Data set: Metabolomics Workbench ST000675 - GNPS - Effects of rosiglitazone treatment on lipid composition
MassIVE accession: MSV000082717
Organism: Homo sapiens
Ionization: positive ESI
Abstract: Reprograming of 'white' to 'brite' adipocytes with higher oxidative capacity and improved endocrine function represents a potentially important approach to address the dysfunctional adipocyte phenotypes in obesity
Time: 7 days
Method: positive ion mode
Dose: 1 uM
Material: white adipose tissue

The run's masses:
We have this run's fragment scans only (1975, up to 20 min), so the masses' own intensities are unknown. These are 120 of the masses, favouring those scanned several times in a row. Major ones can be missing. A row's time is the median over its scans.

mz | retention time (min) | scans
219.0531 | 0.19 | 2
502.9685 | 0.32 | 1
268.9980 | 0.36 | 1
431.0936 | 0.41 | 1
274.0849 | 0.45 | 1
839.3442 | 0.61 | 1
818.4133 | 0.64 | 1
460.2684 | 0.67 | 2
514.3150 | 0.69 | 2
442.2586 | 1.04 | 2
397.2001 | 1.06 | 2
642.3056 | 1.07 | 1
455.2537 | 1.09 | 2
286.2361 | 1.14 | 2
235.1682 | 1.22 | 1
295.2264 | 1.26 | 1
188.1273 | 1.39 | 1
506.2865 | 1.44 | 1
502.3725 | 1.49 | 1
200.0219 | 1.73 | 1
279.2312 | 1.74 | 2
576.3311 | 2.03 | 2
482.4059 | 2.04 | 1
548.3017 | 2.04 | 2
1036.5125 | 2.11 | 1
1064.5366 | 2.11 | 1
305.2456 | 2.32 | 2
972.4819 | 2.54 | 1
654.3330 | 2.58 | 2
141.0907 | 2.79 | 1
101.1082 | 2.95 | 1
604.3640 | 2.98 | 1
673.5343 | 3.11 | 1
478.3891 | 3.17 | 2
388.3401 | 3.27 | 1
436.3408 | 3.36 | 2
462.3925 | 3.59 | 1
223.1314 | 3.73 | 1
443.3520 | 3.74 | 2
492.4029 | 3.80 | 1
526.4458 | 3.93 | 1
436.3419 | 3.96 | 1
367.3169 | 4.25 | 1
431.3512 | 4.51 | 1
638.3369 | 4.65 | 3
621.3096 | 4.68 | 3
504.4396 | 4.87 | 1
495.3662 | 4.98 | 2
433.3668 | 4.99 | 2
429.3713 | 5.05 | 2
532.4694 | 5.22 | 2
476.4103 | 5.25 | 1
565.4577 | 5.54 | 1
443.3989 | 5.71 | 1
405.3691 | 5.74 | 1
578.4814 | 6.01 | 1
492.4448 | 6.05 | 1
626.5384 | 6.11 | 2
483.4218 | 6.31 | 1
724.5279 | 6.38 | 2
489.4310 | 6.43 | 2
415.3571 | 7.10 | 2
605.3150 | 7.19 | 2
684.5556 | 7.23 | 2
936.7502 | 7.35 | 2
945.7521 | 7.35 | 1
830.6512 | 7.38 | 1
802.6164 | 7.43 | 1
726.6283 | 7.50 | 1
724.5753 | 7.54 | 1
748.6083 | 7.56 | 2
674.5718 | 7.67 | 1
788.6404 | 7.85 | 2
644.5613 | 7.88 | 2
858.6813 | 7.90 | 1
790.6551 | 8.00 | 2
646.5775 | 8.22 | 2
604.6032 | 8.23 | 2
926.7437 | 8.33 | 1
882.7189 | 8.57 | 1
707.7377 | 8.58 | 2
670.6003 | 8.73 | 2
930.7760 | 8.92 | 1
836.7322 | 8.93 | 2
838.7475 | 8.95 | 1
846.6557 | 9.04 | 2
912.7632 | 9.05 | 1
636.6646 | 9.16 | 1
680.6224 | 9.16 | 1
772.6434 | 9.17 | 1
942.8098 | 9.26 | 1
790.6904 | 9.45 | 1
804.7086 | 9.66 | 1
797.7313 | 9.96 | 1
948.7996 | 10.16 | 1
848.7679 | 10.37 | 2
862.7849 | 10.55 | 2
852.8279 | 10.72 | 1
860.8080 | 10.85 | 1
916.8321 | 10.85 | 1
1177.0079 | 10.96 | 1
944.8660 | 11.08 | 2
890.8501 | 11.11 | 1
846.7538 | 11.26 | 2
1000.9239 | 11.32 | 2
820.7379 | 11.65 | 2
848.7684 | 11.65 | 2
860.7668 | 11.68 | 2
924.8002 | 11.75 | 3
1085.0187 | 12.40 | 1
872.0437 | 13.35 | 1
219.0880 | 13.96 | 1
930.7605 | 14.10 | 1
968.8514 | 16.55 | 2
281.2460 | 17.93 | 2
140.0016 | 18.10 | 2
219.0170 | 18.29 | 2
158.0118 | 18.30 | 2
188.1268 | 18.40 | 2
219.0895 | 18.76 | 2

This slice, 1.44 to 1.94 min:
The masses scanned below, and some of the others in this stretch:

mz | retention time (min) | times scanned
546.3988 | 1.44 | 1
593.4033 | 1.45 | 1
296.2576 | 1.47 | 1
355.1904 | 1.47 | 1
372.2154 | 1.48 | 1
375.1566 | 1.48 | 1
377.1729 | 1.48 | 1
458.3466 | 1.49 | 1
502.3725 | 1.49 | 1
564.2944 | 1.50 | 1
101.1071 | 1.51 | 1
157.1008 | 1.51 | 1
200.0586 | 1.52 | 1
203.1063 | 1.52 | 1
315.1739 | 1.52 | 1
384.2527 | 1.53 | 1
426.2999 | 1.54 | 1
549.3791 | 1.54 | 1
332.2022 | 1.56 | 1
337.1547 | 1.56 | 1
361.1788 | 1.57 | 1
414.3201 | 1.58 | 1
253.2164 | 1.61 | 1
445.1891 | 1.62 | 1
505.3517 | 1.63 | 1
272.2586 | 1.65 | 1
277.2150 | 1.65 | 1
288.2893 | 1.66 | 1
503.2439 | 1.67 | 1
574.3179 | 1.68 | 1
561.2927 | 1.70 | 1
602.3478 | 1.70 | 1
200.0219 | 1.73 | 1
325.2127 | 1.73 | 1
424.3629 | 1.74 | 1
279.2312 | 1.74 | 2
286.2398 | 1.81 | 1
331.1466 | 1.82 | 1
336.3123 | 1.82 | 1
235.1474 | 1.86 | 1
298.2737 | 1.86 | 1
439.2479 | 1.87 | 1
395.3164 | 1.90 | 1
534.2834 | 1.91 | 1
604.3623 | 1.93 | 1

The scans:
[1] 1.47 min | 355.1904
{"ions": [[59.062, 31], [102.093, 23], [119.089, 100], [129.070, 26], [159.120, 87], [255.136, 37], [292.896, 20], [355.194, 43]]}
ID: The ion is C22H27O4+. Another ion of the same compound would help confirm this.

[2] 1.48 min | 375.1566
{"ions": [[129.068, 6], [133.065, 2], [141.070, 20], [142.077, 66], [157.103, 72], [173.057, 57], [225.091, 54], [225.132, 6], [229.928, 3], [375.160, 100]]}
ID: Ion C22H24NaO4+, likely [M+Na]+ of C22H24O4; structure open.
Fragment ions: 141.070: C11H9+; 157.103: C12H13+; 173.057: C9H10NaO2+; 375.160: C22H24NaO4+ (precursor)

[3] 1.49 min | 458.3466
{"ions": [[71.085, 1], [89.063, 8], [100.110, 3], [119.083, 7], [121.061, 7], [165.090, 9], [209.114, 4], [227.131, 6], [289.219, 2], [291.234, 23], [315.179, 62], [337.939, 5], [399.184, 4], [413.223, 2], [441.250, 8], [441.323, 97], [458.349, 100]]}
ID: Ion formula probably C25H48NO6+. This spectrum alone may not be enough to confirm it.
Fragment ions: 315.179: C16H27O6+; 441.323: C25H45O6+; 458.349: C25H48NO6+ (precursor)
Ranked candidates for C25H44O6 [M+NH4]+: 0.15 CCCCCCCCCc1ccc(OCCOCCOCCOCCOCCO)cc1; 0.85 something else

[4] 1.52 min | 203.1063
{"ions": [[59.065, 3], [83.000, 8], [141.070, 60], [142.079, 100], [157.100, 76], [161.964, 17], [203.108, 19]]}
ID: Ion formula probably C11H16NaO2+.

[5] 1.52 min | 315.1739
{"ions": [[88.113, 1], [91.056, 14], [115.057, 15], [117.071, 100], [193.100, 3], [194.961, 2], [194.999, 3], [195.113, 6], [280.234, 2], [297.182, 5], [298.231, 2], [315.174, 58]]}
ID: Ion formula probably C23H23O+. Another ion of the same compound would help confirm this.
Fragment ions: 117.071: C9H9+; 315.174: C23H23O+ (precursor)

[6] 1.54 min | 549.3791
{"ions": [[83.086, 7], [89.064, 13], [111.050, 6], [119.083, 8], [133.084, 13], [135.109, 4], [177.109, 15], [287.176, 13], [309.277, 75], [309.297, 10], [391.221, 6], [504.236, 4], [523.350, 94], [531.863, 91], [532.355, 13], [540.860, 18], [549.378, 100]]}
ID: Neutral losses: NH3 to 532.355. Small ions: 83.086 C6H11+. No confident formula. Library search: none.

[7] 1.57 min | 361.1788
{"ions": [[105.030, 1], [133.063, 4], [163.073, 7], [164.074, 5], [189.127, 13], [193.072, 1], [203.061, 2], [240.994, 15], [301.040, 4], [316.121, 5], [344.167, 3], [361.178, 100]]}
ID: The ion is C22H26NaO3+. Another ion of the same compound would help confirm this.

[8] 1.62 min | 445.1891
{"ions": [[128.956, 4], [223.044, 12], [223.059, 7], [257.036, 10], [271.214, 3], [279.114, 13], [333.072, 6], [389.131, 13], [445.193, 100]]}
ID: Tentative formulas, best first: C22H29N4O4S+, score 0.17. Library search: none.

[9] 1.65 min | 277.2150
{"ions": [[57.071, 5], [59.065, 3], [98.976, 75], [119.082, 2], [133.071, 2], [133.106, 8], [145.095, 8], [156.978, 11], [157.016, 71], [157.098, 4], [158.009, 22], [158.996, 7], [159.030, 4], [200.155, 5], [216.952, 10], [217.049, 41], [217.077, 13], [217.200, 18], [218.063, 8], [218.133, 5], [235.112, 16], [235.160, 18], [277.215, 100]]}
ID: Ion formula probably C16H30NaO2+. Another ion of the same compound would help confirm this. Much of the strong signal is not assigned to this ion.

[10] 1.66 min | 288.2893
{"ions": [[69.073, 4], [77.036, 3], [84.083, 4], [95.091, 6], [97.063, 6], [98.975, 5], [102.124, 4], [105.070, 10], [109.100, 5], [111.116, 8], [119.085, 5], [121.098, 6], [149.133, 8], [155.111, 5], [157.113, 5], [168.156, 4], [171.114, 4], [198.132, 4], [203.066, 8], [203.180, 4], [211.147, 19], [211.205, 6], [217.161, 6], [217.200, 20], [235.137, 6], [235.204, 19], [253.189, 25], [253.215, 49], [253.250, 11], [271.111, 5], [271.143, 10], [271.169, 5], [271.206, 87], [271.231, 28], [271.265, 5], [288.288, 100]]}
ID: Ion formula probably C17H38NO2+. A better scan would help confirm this. Much of the strong signal is not assigned to this ion.

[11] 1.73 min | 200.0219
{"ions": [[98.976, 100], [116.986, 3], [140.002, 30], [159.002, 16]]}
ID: Reads as calcium adduct ion (CaC6H10NO4+).

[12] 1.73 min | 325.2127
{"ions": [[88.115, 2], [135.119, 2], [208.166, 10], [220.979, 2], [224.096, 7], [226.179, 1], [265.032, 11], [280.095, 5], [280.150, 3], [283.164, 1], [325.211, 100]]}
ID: Ion formula probably C20H30NaO2+. Another ion of the same compound would help confirm this.

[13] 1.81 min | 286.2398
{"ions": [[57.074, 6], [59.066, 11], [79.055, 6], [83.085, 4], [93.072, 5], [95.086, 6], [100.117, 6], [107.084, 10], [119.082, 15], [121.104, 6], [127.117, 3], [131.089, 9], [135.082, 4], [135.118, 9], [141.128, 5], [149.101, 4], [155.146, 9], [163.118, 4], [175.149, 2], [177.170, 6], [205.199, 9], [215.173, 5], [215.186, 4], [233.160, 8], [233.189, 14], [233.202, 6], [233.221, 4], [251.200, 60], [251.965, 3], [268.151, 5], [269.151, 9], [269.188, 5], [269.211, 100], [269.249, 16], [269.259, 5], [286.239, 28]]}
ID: Tentative formulas, best first: C16H32NO3+, score 0.52. If right, neutral C16H31NO3, [M+H]+. Assuming C16H32NO3+: assigned product ions: 269.211 C16H29O3+, 251.200 C16H27O2+, 233.189 C16H25O+, 141.128 C9H17O+, 135.118 C10H15+, 95.086 C7H11+, 83.085 C6H11+, 79.055 C6H7+. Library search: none.

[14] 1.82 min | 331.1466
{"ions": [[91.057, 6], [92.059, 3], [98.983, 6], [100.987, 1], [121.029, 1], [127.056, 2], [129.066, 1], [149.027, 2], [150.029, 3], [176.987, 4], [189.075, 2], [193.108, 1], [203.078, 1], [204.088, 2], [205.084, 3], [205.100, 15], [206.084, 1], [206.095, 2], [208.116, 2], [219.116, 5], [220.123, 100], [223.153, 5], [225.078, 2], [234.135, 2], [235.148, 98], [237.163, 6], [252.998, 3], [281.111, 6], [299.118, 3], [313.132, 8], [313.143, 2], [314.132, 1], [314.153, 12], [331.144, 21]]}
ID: Tentative formulas, best first: C18H23N2O2S+, score 0.59. If right, neutral C18H22N2O2S, [M+H]+. Assuming C18H23N2O2S+: assigned product ions: 281.111 C17H17N2S+, 237.163 C18H21+, 235.148 C18H19+, 91.057 C4H11S+. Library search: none.

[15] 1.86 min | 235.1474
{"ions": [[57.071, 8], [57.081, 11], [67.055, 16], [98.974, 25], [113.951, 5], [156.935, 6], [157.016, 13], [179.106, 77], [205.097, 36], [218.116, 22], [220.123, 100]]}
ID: Small ions: 67.055 C5H7+, 57.071 C4H9+. No confident formula. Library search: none.

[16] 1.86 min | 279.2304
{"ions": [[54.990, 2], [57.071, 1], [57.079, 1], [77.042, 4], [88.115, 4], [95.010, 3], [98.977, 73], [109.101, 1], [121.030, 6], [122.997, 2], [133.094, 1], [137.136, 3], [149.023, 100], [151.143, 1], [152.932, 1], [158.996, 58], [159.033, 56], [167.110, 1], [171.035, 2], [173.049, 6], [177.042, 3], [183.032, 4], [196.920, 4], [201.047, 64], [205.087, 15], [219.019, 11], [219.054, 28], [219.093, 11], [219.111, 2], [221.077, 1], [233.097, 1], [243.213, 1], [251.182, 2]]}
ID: Ion formula probably C18H31O2+. This spectrum alone may not be enough to confirm it. Much of the strong signal is not assigned to this ion.

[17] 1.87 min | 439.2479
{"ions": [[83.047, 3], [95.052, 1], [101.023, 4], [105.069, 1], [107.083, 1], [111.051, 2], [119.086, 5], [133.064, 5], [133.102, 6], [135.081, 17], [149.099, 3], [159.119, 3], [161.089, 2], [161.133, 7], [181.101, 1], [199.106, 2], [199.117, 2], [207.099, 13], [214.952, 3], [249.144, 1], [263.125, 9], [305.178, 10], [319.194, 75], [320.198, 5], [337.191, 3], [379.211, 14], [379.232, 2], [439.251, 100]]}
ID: Small ions: 161.133 C12H17+, 133.102 C10H13+, 119.086 C9H11+. No confident formula. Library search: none.

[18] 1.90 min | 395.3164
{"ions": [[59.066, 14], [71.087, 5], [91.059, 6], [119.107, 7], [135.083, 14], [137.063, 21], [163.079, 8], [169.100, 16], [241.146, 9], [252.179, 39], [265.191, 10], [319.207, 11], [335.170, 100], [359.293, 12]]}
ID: Small ions: 119.107 C6H15O2+, 71.087 C5H11+. No confident formula. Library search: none.

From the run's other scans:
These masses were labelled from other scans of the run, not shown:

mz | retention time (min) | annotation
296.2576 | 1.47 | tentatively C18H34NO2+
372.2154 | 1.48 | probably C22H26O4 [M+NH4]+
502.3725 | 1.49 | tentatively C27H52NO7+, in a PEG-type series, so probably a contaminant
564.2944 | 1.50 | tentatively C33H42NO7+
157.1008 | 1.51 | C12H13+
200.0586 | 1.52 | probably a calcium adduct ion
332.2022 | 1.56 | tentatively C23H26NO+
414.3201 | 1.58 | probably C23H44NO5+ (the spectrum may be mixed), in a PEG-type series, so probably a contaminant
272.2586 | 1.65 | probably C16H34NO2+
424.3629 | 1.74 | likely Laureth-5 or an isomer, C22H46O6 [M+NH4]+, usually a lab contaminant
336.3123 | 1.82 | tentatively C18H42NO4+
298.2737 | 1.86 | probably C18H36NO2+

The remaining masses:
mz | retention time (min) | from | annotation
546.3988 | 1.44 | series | likely an ethoxylated polymer, one of a series with steps of C2H4O
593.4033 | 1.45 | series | likely an ethoxylated polymer, one of a series with steps of C2H4O
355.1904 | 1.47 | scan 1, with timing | probably [M+H]+ of the molecule that gives 372.2154 (C22H26O4)
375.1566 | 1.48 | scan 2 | probably C22H24O4 [M+Na]+
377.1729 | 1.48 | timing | probably [M+Na]+ of the molecule that gives 372.2154 (C22H26O4)
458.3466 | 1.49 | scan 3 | tentatively C25H48NO6+, in a PEG-type series, so probably a contaminant
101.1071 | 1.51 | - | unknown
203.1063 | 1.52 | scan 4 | tentatively C11H16NaO2+
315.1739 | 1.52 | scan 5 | tentatively C23H23O+
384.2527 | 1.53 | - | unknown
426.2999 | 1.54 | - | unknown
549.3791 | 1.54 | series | likely an ethoxylated polymer, one of a series with steps of C2H4O
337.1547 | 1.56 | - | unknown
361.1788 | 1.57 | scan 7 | probably C22H26NaO3+
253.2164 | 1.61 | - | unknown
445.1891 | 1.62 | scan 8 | unknown
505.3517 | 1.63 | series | likely an ethoxylated polymer, one of a series with steps of C2H4O
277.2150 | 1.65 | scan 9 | tentatively C16H30NaO2+ (the spectrum may be mixed)
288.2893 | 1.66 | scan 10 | tentatively C17H38NO2+ (the spectrum may be mixed)
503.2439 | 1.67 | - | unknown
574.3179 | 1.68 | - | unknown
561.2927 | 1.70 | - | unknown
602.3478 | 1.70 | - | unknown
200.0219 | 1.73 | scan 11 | probably a calcium adduct ion
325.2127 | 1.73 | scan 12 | tentatively C20H30NaO2+
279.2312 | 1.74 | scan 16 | tentatively C18H31O2+ (the spectrum may be mixed)
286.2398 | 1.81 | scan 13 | unknown
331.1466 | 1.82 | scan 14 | unknown
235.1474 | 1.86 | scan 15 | unknown
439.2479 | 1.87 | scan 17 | unknown
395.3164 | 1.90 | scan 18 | unknown
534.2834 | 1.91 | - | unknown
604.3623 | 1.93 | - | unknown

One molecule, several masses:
- At 1.48 min, 3 masses probably come from one molecule, C22H26O4: 372.2154 [M+NH4]+, 355.1904 [M+H]+ and 377.1729 [M+Na]+.